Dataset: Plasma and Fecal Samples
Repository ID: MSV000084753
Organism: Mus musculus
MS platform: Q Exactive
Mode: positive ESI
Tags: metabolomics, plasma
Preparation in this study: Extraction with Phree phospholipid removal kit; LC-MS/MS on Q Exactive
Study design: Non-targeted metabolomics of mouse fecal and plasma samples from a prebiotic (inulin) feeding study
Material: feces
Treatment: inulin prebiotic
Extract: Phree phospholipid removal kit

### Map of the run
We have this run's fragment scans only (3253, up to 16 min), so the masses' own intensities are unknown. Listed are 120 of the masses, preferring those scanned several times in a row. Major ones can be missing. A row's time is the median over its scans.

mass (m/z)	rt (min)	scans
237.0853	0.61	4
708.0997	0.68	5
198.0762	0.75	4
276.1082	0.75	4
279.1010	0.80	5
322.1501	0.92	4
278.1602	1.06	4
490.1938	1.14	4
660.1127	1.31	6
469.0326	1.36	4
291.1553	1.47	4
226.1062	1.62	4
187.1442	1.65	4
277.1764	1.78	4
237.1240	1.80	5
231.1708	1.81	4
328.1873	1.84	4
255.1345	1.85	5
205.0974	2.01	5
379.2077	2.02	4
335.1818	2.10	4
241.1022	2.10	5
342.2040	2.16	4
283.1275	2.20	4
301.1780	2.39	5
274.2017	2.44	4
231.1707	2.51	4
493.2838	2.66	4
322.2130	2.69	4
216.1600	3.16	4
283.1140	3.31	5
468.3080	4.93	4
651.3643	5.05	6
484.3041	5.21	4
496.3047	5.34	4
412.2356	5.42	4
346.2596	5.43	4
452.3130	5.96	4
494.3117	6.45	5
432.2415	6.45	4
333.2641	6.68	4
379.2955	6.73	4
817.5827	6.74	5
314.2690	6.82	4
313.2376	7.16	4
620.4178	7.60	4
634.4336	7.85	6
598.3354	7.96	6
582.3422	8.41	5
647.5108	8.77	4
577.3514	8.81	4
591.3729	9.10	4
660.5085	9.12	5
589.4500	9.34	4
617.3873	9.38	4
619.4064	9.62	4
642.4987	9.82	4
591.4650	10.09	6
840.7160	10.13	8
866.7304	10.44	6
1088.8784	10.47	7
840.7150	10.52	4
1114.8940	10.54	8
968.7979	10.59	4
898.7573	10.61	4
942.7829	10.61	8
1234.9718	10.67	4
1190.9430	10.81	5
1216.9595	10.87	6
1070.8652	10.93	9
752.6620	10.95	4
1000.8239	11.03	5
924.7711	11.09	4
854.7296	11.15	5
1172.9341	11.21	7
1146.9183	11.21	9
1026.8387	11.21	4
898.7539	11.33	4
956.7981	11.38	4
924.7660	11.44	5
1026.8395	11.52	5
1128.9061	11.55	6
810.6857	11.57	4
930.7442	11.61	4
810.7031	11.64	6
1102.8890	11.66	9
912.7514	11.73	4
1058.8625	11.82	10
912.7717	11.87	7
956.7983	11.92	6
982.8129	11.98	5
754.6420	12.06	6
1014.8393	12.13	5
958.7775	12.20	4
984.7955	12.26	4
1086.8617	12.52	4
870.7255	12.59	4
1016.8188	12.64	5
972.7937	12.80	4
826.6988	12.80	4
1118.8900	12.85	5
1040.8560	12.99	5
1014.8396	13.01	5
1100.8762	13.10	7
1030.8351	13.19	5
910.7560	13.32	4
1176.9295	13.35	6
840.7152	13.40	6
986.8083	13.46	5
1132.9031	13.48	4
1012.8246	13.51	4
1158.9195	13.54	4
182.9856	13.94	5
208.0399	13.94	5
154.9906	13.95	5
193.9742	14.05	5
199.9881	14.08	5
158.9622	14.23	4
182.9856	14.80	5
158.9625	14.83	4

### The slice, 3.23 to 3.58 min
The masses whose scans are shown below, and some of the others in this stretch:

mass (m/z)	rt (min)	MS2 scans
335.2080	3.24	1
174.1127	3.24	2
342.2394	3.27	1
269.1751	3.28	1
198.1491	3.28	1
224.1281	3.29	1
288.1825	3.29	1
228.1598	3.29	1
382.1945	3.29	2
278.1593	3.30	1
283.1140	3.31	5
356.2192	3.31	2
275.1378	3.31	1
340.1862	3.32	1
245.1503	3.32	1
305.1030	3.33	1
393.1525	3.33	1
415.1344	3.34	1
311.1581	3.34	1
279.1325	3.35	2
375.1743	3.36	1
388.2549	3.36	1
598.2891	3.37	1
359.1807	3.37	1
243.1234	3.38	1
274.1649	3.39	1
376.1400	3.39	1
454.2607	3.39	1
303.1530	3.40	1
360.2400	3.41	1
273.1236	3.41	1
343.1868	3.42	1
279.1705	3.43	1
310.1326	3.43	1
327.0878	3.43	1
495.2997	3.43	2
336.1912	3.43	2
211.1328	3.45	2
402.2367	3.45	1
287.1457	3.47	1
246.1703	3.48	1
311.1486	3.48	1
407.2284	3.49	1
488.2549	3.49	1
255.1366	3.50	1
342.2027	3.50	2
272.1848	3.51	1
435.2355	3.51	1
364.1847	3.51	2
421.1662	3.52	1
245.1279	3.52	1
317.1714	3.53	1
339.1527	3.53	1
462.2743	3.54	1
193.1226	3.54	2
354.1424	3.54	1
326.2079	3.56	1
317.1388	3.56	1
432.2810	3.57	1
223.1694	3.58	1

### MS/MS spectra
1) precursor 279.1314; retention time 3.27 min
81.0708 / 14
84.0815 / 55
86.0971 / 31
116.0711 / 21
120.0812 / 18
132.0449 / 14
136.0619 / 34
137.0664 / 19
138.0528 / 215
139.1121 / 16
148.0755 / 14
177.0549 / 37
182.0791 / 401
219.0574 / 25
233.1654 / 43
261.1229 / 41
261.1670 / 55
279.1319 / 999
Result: Low-mass fragments fit 116.0711 C5H10NO2+, 86.0971 C5H12N+, 84.0815 C5H10N+.

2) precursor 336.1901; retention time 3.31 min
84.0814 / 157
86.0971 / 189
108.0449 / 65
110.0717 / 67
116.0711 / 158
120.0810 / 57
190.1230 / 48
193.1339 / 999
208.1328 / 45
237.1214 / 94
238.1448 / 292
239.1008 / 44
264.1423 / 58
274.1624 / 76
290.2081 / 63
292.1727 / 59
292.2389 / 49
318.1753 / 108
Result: Low-mass fragments fit 120.0810 C8H10N+, 116.0711 C5H10NO2+, 108.0449 C6H6NO+, 86.0971 C5H12N+, 84.0814 C5H10N+.

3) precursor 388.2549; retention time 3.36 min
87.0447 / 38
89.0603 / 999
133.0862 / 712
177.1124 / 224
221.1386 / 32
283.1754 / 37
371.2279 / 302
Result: Octaethylene glycol, OCCOCCOCCOCCOCCOCCOCCOCCO; C16H34O9, [M+NH4]+. No standard was run. (p = 0.91).
Structure candidates for C16H34O9 [M+NH4]+, most likely first:
Octaethylene glycol, OCCOCCOCCOCCOCCOCCOCCOCCO 0.91
not listed 0.09
Annotated peaks:
m/z 89.0603 C4H9O2+ (piece *CCOCCO)
m/z 133.0862 C6H13O3+ (piece *CCOCCOCCO)
m/z 177.1124 C8H17O4+ (piece *CCOCCOCCOCCO)
m/z 371.2279 C16H35O9+ loss of NH3

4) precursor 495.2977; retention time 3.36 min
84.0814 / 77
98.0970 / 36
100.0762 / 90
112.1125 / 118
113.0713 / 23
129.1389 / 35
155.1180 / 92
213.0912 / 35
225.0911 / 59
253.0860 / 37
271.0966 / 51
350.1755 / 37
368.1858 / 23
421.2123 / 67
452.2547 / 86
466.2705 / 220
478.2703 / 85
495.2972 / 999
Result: C28H39N4O4+; most likely C28H38N4O4 as [M+H]+. No structure assigned. (p = 0.99).
Structure candidates for C28H38N4O4 [M+H]+, most likely first:
O=C1CC2NCCCNCCCCN(CCCN1)C(=O)CCc1ccc(O)c(c1)Oc1ccc2cc1 (in silico) 0.18
not listed 0.82
Annotated peaks:
m/z 84.0814 C5H10N+
m/z 98.0970 C6H12N+
m/z 100.0762 C5H10NO+
m/z 112.1125 C7H14N+
m/z 113.0713 C5H9N2O+
m/z 129.1389 C7H17N2+
m/z 155.1180 C8H15N2O+
m/z 213.0912 C14H13O2+
m/z 225.0911 C15H13O2+
m/z 253.0860 C16H13O3+
m/z 271.0966 C16H15O4+
m/z 350.1755 C22H24NO3+ loss of C6H15N3O
m/z 368.1858 C22H26NO4+ loss of C6H13N3
m/z 421.2123 C25H29N2O4+ loss of C3H10N2
m/z 452.2547 C26H34N3O4+ loss of C2H5N
m/z 466.2705 C27H36N3O4+ loss of CH3N
m/z 478.2703 C28H36N3O4+ loss of NH3
m/z 495.2972 C28H39N4O4+ (precursor)

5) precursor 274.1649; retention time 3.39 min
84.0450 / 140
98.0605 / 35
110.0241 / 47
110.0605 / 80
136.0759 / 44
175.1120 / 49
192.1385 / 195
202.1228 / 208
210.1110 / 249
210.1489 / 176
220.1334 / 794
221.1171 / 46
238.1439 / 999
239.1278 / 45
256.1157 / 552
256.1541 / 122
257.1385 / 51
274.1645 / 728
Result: C13H24NO5+; most likely C13H23NO5 as [M+H]+. No structure assigned. (p = 0.98).
Structure candidates for C13H23NO5 [M+H]+, most likely first:
NC(CCC(=O)O)C(=O)CCCCCCCC(=O)O (in silico) 0.15
not listed 0.85
Annotated peaks:
m/z 84.0450 C4H6NO+ loss of C9H18O4
m/z 110.0241 C5H4NO2+
m/z 110.0605 C6H8NO+ loss of C7H16O4
m/z 136.0759 C8H10NO+
m/z 175.1120 C12H15O+
m/z 192.1385 C12H18NO+
m/z 202.1228 C13H16NO+
m/z 210.1489 C12H20NO2+ loss of CH2O2 + H2O
m/z 220.1334 C13H18NO2+ loss of 3 H2O
m/z 221.1171 C13H17O3+ loss of 2 H2O + NH3
m/z 238.1439 C13H20NO3+ loss of 2 H2O
m/z 239.1278 C13H19O4+ loss of H2O + NH3
m/z 256.1541 C13H22NO4+ loss of H2O
m/z 257.1385 C13H21O5+ loss of NH3
m/z 274.1645 C13H24NO5+ (precursor)

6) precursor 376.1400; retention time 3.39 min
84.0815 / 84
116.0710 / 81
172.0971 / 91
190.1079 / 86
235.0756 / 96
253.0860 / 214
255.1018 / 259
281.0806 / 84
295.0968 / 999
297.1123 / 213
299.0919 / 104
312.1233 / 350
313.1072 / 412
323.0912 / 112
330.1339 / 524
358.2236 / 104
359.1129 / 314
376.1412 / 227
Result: Ion formula probably C19H22NO7+. (p = 0.70).
Annotated peaks:
m/z 84.0815 C5H10N+
m/z 116.0710 C5H10NO2+
m/z 172.0971 C8H14NO3+
m/z 190.1079 C8H16NO4+ loss of C11H6O3
m/z 235.0756 C16H11O2+
m/z 253.0860 C16H13O3+ loss of C3H9NO4
m/z 255.1018 C16H15O3+ loss of C3H7NO4
m/z 281.0806 C17H13O4+
m/z 295.0968 C18H15O4+
m/z 297.1123 C18H17O4+ loss of CH5NO3
m/z 299.0919 C17H15O5+ loss of C2H7NO2
m/z 312.1233 C18H18NO4+ loss of CH2O2 + H2O
m/z 313.1072 C18H17O5+ loss of CH5NO2
m/z 323.0912 C19H15O5+ loss of 2 H2O + NH3
m/z 330.1339 C18H20NO5+ loss of CH2O2
m/z 359.1129 C19H19O7+ loss of NH3
m/z 376.1412 C19H22NO7+ (precursor)

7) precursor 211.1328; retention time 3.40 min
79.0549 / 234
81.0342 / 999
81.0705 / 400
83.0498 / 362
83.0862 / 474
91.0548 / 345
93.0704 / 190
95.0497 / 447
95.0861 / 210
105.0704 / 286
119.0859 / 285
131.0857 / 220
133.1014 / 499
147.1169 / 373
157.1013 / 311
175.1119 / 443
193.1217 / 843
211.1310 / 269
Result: The ion is C12H19O3+. (p = 1.00).
Annotated peaks:
m/z 79.0549 C6H7+ loss of C6H12O3
m/z 81.0342 C5H5O+ loss of C7H14O2
m/z 81.0705 C6H9+ loss of C6H10O3
m/z 83.0498 C5H7O+ loss of C7H12O2
m/z 83.0862 C6H11+ loss of C6H8O3
m/z 91.0548 C7H7+ loss of C5H12O3
m/z 93.0704 C7H9+ loss of C5H10O3
m/z 95.0497 C6H7O+ loss of C6H12O2
m/z 95.0861 C7H11+ loss of C5H8O3
m/z 105.0704 C8H9+ loss of C4H10O3
m/z 119.0859 C9H11+ loss of C3H8O3
m/z 131.0857 C10H11+
m/z 133.1014 C10H13+ loss of C2H6O3
m/z 147.1169 C11H15+ loss of CH2O2 + H2O
m/z 157.1013 C12H13+ loss of 3 H2O
m/z 175.1119 C12H15O+ loss of 2 H2O
m/z 211.1310 C12H19O3+ (precursor)

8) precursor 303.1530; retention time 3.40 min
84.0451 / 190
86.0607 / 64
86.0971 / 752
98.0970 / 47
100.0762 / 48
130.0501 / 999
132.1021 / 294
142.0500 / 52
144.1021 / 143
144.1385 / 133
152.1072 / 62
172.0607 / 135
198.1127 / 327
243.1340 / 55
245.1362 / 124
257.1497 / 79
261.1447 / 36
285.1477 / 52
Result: C13H23N2O6+; most likely C13H22N2O6 as [M+H]+. No structure assigned. (p = 0.98).
Structure candidates for C13H22N2O6 [M+H]+, most likely first:
CC(=O)NC(CCC(=O)NC(CC(C)C)C(=O)O)C(=O)O (in silico) 0.19
not listed 0.81
Annotated peaks:
m/z 84.0451 C4H6NO+
m/z 86.0607 C4H8NO+
m/z 86.0971 C5H12N+
m/z 98.0970 C6H12N+
m/z 100.0762 C5H10NO+
m/z 130.0501 C5H8NO3+ loss of C8H15NO3
m/z 132.1021 C6H14NO2+ loss of C7H9NO4
m/z 142.0500 C6H8NO3+ loss of C7H15NO3
m/z 144.1021 C7H14NO2+ loss of C6H9NO4
m/z 144.1385 C8H18NO+ loss of C5H5NO5
m/z 152.1072 C9H14NO+ loss of C4H9NO5
m/z 172.0607 C7H10NO4+ loss of C6H13NO2
m/z 198.1127 C10H16NO3+ loss of C3H7NO3
m/z 243.1340 C11H19N2O4+ loss of C2H4O2
m/z 257.1497 C12H21N2O4+ loss of CH2O2

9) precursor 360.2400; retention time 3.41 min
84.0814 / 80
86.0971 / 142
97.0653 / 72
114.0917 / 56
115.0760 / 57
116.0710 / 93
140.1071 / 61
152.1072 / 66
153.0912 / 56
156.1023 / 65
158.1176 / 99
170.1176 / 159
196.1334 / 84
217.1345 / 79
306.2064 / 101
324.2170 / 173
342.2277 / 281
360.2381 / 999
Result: Ion formula probably C18H34NO6+. A better scan would help confirm this. (p = 0.68).
Annotated peaks:
m/z 84.0814 C5H10N+
m/z 86.0971 C5H12N+
m/z 97.0653 C6H9O+
m/z 114.0917 C6H12NO+
m/z 115.0760 C6H11O2+
m/z 116.0710 C5H10NO2+
m/z 140.1071 C8H14NO+
m/z 152.1072 C9H14NO+
m/z 153.0912 C9H13O2+
m/z 156.1023 C8H14NO2+
m/z 158.1176 C8H16NO2+
m/z 170.1176 C9H16NO2+ loss of C9H18O4
m/z 196.1334 C11H18NO2+ loss of C7H16O4
m/z 306.2064 C18H28NO3+ loss of 3 H2O
m/z 324.2170 C18H30NO4+ loss of 2 H2O
m/z 342.2277 C18H32NO5+ loss of H2O
m/z 360.2381 C18H34NO6+ (precursor)

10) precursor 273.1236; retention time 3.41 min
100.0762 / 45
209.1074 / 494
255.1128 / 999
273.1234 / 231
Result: C15H17N2O3+; most likely C15H16N2O3 as [M+H]+. No structure assigned. (p = 0.79).
Annotated peaks:
m/z 100.0762 C5H10NO+ loss of C10H7NO2
m/z 209.1074 C14H13N2+ loss of CH2O2 + H2O
m/z 255.1128 C15H15N2O2+ loss of H2O
m/z 273.1234 C15H17N2O3+ (precursor)

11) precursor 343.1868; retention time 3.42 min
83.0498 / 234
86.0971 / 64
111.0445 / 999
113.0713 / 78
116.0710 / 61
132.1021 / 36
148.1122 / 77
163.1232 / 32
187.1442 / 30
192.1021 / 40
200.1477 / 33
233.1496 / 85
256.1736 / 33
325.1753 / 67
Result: The ion is C16H27N2O6+. (p = 0.92).
Annotated peaks:
m/z 83.0498 C5H7O+
m/z 86.0971 C5H12N+
m/z 111.0445 C6H7O2+
m/z 113.0713 C5H9N2O+
m/z 116.0710 C5H10NO2+
m/z 148.1122 C10H14N+ loss of C6H13NO6
m/z 192.1021 C11H14NO2+ loss of C5H13NO4
m/z 233.1496 C10H21N2O4+ loss of C6H6O2
m/z 325.1753 C16H25N2O5+ loss of H2O

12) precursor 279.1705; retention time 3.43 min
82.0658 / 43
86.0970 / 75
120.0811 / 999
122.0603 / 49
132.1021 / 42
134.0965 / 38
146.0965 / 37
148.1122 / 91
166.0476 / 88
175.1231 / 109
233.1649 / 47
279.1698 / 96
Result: The ion is C15H23N2O3+. (p = 1.00).
Annotated peaks:
m/z 82.0658 C5H8N+ loss of C10H15NO3
m/z 86.0970 C5H12N+ loss of C10H11NO3
m/z 120.0811 C8H10N+ loss of C7H13NO3
m/z 122.0603 C7H8NO+ loss of C8H15NO2
m/z 132.1021 C6H14NO2+ loss of C9H9NO
m/z 148.1122 C10H14N+ loss of C5H9NO3
m/z 175.1231 C11H15N2+ loss of C4H8O3
m/z 233.1649 C14H21N2O+ loss of CH2O2
m/z 279.1698 C15H23N2O3+ (precursor)

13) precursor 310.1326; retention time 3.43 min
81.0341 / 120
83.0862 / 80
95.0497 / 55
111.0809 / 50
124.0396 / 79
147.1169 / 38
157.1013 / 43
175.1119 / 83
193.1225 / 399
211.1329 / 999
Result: Ion formula probably C12H24NO6S+. A better scan would help confirm this. (p = 0.70).
Annotated peaks:
m/z 81.0341 C5H5O+
m/z 83.0862 C6H11+
m/z 95.0497 C6H7O+
m/z 111.0809 C7H11O+ loss of C5H13NO5S
m/z 124.0396 C6H6NO2+
m/z 157.1013 C12H13+
m/z 211.1329 C12H19O3+

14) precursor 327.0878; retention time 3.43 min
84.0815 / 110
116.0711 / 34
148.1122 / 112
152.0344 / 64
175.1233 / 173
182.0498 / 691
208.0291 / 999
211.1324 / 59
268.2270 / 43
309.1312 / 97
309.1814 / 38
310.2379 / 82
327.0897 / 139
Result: Tentatively CSc1nc(NC(=O)NC(C(=O)O)C(C)O)c2[nH]cnc2n1 (C11H14N6O4S, [M+H]+). (p = 0.53).
Structure candidates for C11H14N6O4S [M+H]+, most likely first:
CSc1nc(NC(=O)NC(C(=O)O)C(C)O)c2[nH]cnc2n1 0.53
not listed 0.47
Annotated peaks:
m/z 84.0815 C5H10N+
m/z 152.0344 C7H6NO3+ loss of C4H9N5OS
m/z 182.0498 C6H8N5S+ loss of C5H7NO4
m/z 208.0291 C7H6N5OS+ loss of C4H9NO3
m/z 327.0897 C11H15N6O4S+ (precursor)

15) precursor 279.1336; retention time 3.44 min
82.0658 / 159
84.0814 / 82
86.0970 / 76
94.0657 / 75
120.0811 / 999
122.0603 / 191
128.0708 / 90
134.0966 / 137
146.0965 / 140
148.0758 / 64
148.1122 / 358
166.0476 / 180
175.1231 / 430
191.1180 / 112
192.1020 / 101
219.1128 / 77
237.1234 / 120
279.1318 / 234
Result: Ion formula probably C14H19N2O4+. (p = 0.52).
Annotated peaks:
m/z 82.0658 C5H8N+ loss of C9H11NO4
m/z 84.0814 C5H10N+ loss of C9H9NO4
m/z 86.0970 C5H12N+ loss of C9H7NO4
m/z 94.0657 C6H8N+ loss of C8H11NO4
m/z 120.0811 C8H10N+ loss of C6H9NO4
m/z 122.0603 C7H8NO+ loss of C7H11NO3
m/z 128.0708 C6H10NO2+ loss of C8H9NO2
m/z 134.0966 C9H12N+ loss of C5H7NO4
m/z 146.0965 C10H12N+ loss of C4H7NO4
m/z 148.0758 C9H10NO+ loss of C5H9NO3
m/z 148.1122 C10H14N+ loss of C4H5NO4
m/z 175.1231 C11H15N2+ loss of C3H4O4
m/z 191.1180 C11H15N2O+ loss of C3H4O3
m/z 192.1020 C11H14NO2+ loss of C3H5NO2
m/z 219.1128 C12H15N2O2+ loss of C2H4O2
m/z 237.1234 C12H17N2O3+ loss of C2H2O
m/z 279.1318 C14H19N2O4+ (precursor)

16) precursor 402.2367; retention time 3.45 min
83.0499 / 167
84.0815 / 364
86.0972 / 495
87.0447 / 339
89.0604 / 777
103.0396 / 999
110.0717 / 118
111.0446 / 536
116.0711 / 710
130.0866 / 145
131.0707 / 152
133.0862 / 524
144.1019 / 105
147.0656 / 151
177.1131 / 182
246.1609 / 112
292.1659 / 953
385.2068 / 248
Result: Formula candidates: C20H33N3NaO4+, score 0.28. Low-mass fragments fit 133.0862 C6H13O3+, 131.0707 C6H11O3+, 130.0866 C6H12NO2+, 116.0711 C5H10NO2+, 111.0446 C6H7O2+, 103.0396 C4H7O3+, 89.0604 C4H9O2+, 87.0447 C4H7O2+, 86.0972 C5H12N+, 84.0815 C5H10N+, 83.0499 C5H7O+.

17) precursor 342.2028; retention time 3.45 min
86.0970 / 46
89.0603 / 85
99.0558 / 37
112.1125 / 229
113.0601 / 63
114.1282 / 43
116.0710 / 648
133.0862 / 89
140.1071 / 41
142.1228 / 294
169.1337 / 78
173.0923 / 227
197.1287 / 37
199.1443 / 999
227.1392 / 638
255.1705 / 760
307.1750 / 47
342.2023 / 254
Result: C16H28N3O5+; most likely C16H27N3O5 as [M+H]+. No structure assigned. (p = 0.77).
Annotated peaks:
m/z 86.0970 C5H12N+
m/z 89.0603 C4H9O2+
m/z 112.1125 C7H14N+
m/z 113.0601 C6H9O2+
m/z 114.1282 C7H16N+
m/z 116.0710 C5H10NO2+
m/z 133.0862 C6H13O3+
m/z 140.1071 C8H14NO+
m/z 142.1228 C8H16NO+
m/z 169.1337 C9H17N2O+ loss of C7H11NO4
m/z 173.0923 C7H13N2O3+ loss of C9H15NO2
m/z 199.1443 C10H19N2O2+ loss of C6H9NO3
m/z 227.1392 C11H19N2O3+ loss of C5H9NO2
m/z 255.1705 C13H23N2O3+ loss of C3H5NO2
m/z 342.2023 C16H28N3O5+ (precursor)

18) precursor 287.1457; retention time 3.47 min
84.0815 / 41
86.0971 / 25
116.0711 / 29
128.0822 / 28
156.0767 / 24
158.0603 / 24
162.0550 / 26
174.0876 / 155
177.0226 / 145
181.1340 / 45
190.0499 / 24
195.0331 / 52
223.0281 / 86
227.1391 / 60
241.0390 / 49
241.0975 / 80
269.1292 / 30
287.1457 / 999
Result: Low-mass fragments fit 174.0876 C6H12N3O3+, 156.0767 C6H10N3O2+, 128.0822 C5H10N3O+, 86.0971 C5H12N+, 84.0815 C5H10N+.

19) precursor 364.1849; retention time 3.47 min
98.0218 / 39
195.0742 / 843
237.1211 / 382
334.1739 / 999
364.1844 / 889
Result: Appears at about the same time as scan 17, and together they fit one molecule, C16H27N3O5, as [M+H]+ there and [M+Na]+ here. The ion is then C16H27N3NaO5+.
Annotated peaks:
m/z 195.0742 C7H12N2NaO3+ loss of C9H15NO2
m/z 237.1211 C10H18N2NaO3+ loss of C6H9NO2
m/z 334.1739 C15H25N3NaO4+ loss of CH2O
m/z 364.1844 C16H27N3NaO5+ (precursor)

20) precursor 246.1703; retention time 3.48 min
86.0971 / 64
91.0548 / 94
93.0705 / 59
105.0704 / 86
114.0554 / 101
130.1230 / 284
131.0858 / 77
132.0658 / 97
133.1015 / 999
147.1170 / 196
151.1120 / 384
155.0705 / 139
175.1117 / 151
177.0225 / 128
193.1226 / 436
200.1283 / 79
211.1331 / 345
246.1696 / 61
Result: The ion is C12H24NO4+. (p = 1.00).
Annotated peaks:
m/z 91.0548 C7H7+
m/z 93.0705 C7H9+
m/z 105.0704 C8H9+
m/z 131.0858 C10H11+
m/z 133.1015 C10H13+
m/z 147.1170 C11H15+
m/z 151.1120 C10H15O+
m/z 175.1117 C12H15O+
m/z 193.1226 C12H17O2+ loss of 2 H2O + NH3
m/z 200.1283 C10H18NO3+ loss of C2H6O
m/z 211.1331 C12H19O3+ loss of H2O + NH3
m/z 246.1696 C12H24NO4+ (precursor)

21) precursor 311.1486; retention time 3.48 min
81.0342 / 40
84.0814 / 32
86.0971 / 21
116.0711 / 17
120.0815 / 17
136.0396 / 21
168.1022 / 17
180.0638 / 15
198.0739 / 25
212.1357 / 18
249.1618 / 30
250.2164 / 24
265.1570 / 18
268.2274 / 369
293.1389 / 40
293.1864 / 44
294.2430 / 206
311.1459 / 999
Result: Precursor loses H2O to 293.1389. Low-mass fragments fit 86.0971 C5H12N+, 84.0814 C5H10N+, 81.0342 C5H5O+.

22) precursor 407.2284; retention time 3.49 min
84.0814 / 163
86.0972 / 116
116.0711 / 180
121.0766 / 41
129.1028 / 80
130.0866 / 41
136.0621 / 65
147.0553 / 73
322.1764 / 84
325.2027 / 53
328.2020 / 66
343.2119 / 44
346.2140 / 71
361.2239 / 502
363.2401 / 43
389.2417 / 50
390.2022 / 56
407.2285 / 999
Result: Formula candidates: C20H31N4O5+, score 0.64. The first would be C20H30N4O5 as [M+H]+. If C20H31N4O5+: assigned product ions: 390.2022 C20H28N3O5+, 363.2401 C19H31N4O3+, 361.2239 C19H29N4O3+, 346.2140 C19H28N3O3+, 343.2119 C19H27N4O2+, 328.2020 C19H26N3O2+, 322.1764 C16H24N3O4+, 147.0553 C8H7N2O+, 130.0866 C6H12NO2+, 129.1028 C6H13N2O+, 121.0766 C7H9N2+, 116.0711 C5H10NO2+, 86.0972 C5H12N+, 84.0814 C5H10N+. Precursor loses NH3 to 390.2022, CH2O2 to 361.2239.

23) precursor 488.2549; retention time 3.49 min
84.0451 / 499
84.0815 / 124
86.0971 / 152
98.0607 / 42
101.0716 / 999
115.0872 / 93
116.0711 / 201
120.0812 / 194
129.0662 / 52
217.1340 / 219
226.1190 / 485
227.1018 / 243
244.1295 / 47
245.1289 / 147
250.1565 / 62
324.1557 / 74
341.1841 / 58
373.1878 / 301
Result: Low-mass fragments fit 129.0662 C5H9N2O2+, 120.0812 C8H10N+, 116.0711 C5H10NO2+, 115.0872 C5H11N2O+, 101.0716 C4H9N2O+, 86.0971 C5H12N+, 84.0815 C5H10N+, 84.0451 C4H6NO+.

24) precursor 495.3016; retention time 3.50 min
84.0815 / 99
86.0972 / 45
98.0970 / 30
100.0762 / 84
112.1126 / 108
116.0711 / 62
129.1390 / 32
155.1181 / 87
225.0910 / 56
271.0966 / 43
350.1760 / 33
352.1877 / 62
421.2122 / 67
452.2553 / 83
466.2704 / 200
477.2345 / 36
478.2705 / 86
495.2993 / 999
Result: Low-mass fragments fit 155.1181 C8H15N2O+, 129.1390 C7H17N2+, 116.0711 C5H10NO2+, 112.1126 C7H14N+, 100.0762 C5H10NO+, 98.0970 C6H12N+, 86.0972 C5H12N+, 84.0815 C5H10N+.

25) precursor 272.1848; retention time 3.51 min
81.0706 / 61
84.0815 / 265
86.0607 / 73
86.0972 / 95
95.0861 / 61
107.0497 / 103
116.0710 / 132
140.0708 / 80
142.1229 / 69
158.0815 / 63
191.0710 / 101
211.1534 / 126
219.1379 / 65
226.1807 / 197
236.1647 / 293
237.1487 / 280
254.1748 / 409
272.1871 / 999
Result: Ion formula probably C14H26NO4+. (p = 0.80).
Annotated peaks:
m/z 81.0706 C6H9+ loss of C8H17NO4
m/z 84.0815 C5H10N+ loss of C9H16O4
m/z 86.0607 C4H8NO+ loss of C10H18O3
m/z 86.0972 C5H12N+ loss of C9H14O4
m/z 95.0861 C7H11+ loss of C7H15NO4
m/z 107.0497 C7H7O+
m/z 116.0710 C5H10NO2+ loss of C9H16O2
m/z 140.0708 C7H10NO2+ loss of C7H16O2
m/z 142.1229 C8H16NO+ loss of C6H10O3
m/z 158.0815 C7H12NO3+ loss of C7H14O
m/z 219.1379 C14H19O2+ loss of 2 H2O + NH3
m/z 226.1807 C13H24NO2+ loss of CH2O2
m/z 236.1647 C14H22NO2+ loss of 2 H2O
m/z 237.1487 C14H21O3+ loss of H2O + NH3
m/z 254.1748 C14H24NO3+ loss of H2O
m/z 272.1871 C14H26NO4+ (precursor)

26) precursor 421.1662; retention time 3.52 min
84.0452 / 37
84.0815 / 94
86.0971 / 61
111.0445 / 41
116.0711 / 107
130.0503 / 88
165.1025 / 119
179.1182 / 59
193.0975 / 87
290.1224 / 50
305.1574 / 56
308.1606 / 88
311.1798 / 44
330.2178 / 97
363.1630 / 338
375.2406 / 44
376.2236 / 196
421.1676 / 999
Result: Low-mass fragments fit 130.0503 C5H8NO3+, 116.0711 C5H10NO2+, 111.0445 C6H7O2+, 86.0971 C5H12N+, 84.0815 C5H10N+, 84.0452 C4H6NO+.

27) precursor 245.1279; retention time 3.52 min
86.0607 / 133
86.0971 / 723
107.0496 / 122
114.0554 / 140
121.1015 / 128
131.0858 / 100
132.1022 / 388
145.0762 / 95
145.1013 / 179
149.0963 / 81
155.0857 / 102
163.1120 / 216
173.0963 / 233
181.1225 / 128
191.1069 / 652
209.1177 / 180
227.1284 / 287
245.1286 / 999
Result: Formula candidates: C14H17N2O2+, score 0.64. If C14H17N2O2+: peaks explained: 191.1069 C12H15O2+, 173.0963 C12H13O+, 163.1120 C11H15O+, 155.0857 C12H11+, 149.0963 C10H13O+, 145.1013 C11H13+, 145.0762 C9H9N2+, 131.0858 C10H11+, 114.0554 C5H8NO2+, 107.0496 C7H7O+, 86.0971 C5H12N+, 86.0607 C4H8NO+.

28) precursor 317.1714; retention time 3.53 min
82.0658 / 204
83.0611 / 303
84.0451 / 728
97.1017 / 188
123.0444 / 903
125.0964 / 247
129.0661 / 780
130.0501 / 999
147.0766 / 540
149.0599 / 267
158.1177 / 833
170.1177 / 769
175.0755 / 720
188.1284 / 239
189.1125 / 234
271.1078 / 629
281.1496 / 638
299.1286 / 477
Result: C14H25N2O6+; most likely C14H24N2O6 as [M+H]+. No structure assigned. (p = 0.92).
Structure candidates for C14H24N2O6 [M+H]+, most likely first:
NC(=O)CCC(NC(=O)CCCCCCCC(=O)O)C(=O)O (in silico) 0.20
not listed 0.80
Annotated peaks:
m/z 82.0658 C5H8N+
m/z 83.0611 C4H7N2+
m/z 84.0451 C4H6NO+
m/z 97.1017 C7H13+
m/z 123.0444 C7H7O2+ loss of C7H18N2O4
m/z 125.0964 C8H13O+ loss of C6H12N2O5
m/z 129.0661 C5H9N2O2+ loss of C9H16O4
m/z 130.0501 C5H8NO3+ loss of C9H17NO3
m/z 147.0766 C5H11N2O3+ loss of C9H14O3
m/z 149.0599 C9H9O2+
m/z 158.1177 C8H16NO2+ loss of C6H9NO4
m/z 170.1177 C9H16NO2+ loss of C5H9NO4
m/z 175.0755 C11H11O2+
m/z 188.1284 C9H18NO3+ loss of C5H7NO3
m/z 189.1125 C9H17O4+ loss of C5H8N2O2
m/z 281.1496 C14H21N2O4+ loss of 2 H2O

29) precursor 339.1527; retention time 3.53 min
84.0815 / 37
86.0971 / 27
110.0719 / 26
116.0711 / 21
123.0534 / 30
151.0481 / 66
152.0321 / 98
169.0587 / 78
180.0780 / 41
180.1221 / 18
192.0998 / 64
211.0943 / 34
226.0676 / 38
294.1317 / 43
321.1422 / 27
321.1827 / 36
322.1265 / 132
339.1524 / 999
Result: Appears at about the same time as scan 28, and the two masses fit one molecule, C14H24N2O6, as [M+H]+ there and [M+Na]+ here. The ion is then C14H24N2NaO6+.
Structure candidates for C14H24N2O6 [M+Na]+, most likely first:
NC(=O)CCC(NC(=O)CCCCCCCC(=O)O)C(=O)O (in silico) 0.15
not listed 0.85
Annotated peaks:
m/z 84.0815 C5H10N+
m/z 86.0971 C5H12N+
m/z 116.0711 C5H10NO2+
m/z 123.0534 C4H8N2NaO+
m/z 151.0481 C5H8N2NaO2+ loss of C9H16O4
m/z 152.0321 C5H7NNaO3+ loss of C9H17NO3
m/z 169.0587 C5H10N2NaO3+ loss of C9H14O3
m/z 192.0998 C9H15NNaO2+ loss of C5H9NO4
m/z 211.0943 C9H16NaO4+ loss of C5H8N2O2
m/z 294.1317 C13H21NNaO5+ loss of CH3NO
m/z 321.1422 C14H22N2NaO5+ loss of H2O
m/z 322.1265 C14H21NNaO6+ loss of NH3
m/z 339.1524 C14H24N2NaO6+ (precursor)

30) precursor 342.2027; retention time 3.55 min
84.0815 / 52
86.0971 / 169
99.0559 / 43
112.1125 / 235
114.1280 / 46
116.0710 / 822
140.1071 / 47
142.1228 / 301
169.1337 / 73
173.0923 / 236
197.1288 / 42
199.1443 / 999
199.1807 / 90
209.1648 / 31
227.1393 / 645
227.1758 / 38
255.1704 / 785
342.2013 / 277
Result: C16H28N3O5+; most likely C16H27N3O5 as [M+H]+. No structure assigned. (p = 0.77).
Annotated peaks:
m/z 84.0815 C5H10N+
m/z 86.0971 C5H12N+
m/z 99.0559 C4H7N2O+
m/z 112.1125 C7H14N+
m/z 114.1280 C7H16N+
m/z 116.0710 C5H10NO2+
m/z 140.1071 C8H14NO+
m/z 142.1228 C8H16NO+
m/z 169.1337 C9H17N2O+ loss of C7H11NO4
m/z 173.0923 C7H13N2O3+ loss of C9H15NO2
m/z 197.1288 C10H17N2O2+ loss of C6H11NO3
m/z 199.1443 C10H19N2O2+ loss of C6H9NO3
m/z 199.1807 C11H23N2O+ loss of C5H5NO4
m/z 227.1393 C11H19N2O3+ loss of C5H9NO2
m/z 255.1704 C13H23N2O3+ loss of C3H5NO2
m/z 342.2013 C16H28N3O5+ (precursor)

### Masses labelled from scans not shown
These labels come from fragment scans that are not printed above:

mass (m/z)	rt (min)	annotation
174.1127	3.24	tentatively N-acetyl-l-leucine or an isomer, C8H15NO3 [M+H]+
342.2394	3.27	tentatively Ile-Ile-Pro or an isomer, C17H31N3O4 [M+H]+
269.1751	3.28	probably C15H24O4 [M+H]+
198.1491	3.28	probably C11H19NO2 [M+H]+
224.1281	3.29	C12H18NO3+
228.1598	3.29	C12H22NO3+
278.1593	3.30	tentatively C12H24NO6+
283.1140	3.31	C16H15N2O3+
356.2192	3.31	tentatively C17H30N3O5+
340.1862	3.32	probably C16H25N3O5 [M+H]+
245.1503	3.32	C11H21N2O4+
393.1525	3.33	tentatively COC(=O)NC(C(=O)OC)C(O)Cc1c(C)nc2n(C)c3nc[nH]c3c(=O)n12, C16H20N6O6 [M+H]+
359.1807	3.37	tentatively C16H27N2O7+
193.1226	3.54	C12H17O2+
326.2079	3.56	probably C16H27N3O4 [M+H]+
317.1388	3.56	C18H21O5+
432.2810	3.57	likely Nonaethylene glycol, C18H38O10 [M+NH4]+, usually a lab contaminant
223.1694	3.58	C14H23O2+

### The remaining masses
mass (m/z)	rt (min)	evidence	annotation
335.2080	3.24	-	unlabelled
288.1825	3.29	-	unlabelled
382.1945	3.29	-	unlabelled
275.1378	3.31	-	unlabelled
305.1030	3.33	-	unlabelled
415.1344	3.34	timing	probably [M+Na]+ of the molecule that gives 393.1525 (C16H20N6O6)
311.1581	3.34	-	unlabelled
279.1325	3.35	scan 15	tentatively C14H19N2O4+
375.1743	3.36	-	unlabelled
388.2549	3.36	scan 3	Octaethylene glycol, C16H34O9 [M+NH4]+, usually a lab contaminant
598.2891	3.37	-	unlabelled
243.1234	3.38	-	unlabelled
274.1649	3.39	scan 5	probably C13H23NO5 [M+H]+
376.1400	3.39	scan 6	tentatively C19H22NO7+
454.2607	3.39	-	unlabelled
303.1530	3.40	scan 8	probably C13H22N2O6 [M+H]+
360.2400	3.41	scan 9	tentatively C18H34NO6+
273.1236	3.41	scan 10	probably C15H16N2O3 [M+H]+
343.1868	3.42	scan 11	C16H27N2O6+
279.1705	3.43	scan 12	C15H23N2O3+
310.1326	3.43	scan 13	tentatively C12H24NO6S+
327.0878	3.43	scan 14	tentatively CSc1nc(NC(=O)NC(C(=O)O)C(C)O)c2[nH]cnc2n1, C11H14N6O4S [M+H]+
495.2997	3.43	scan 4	probably C28H38N4O4 [M+H]+
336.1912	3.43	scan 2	unlabelled
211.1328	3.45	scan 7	C12H19O3+
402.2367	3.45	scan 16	unlabelled
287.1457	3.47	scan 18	unlabelled
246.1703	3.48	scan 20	C12H24NO4+
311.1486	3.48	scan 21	unlabelled
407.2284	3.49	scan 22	unlabelled
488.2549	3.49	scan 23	unlabelled
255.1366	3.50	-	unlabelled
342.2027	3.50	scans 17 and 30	probably C16H27N3O5 [M+H]+
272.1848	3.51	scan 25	tentatively C14H26NO4+
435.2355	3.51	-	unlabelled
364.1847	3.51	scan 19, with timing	probably [M+Na]+ of the molecule that gives 342.2027 (C16H27N3O5)
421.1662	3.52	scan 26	unlabelled
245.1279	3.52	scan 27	unlabelled
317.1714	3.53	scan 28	probably C14H24N2O6 [M+H]+
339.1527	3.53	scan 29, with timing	probably [M+Na]+ of the molecule that gives 317.1714 (C14H24N2O6)
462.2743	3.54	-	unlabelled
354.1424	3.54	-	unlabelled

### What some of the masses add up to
- At 3.33 min, 2 masses probably come from one molecule, tentatively COC(=O)NC(C(=O)OC)C(O)Cc1c(C)nc2n(C)c3nc[nH]c3c(=O)n12 (C16H20N6O6): 393.1525 [M+H]+ and 415.1344 [M+Na]+.
- At 3.50 min, 2 masses probably come from one molecule, C16H27N3O5: 342.2027 [M+H]+ and 364.1847 [M+Na]+.
- At 3.53 min, 2 masses probably come from one molecule, C14H24N2O6: 317.1714 [M+H]+ and 339.1527 [M+Na]+.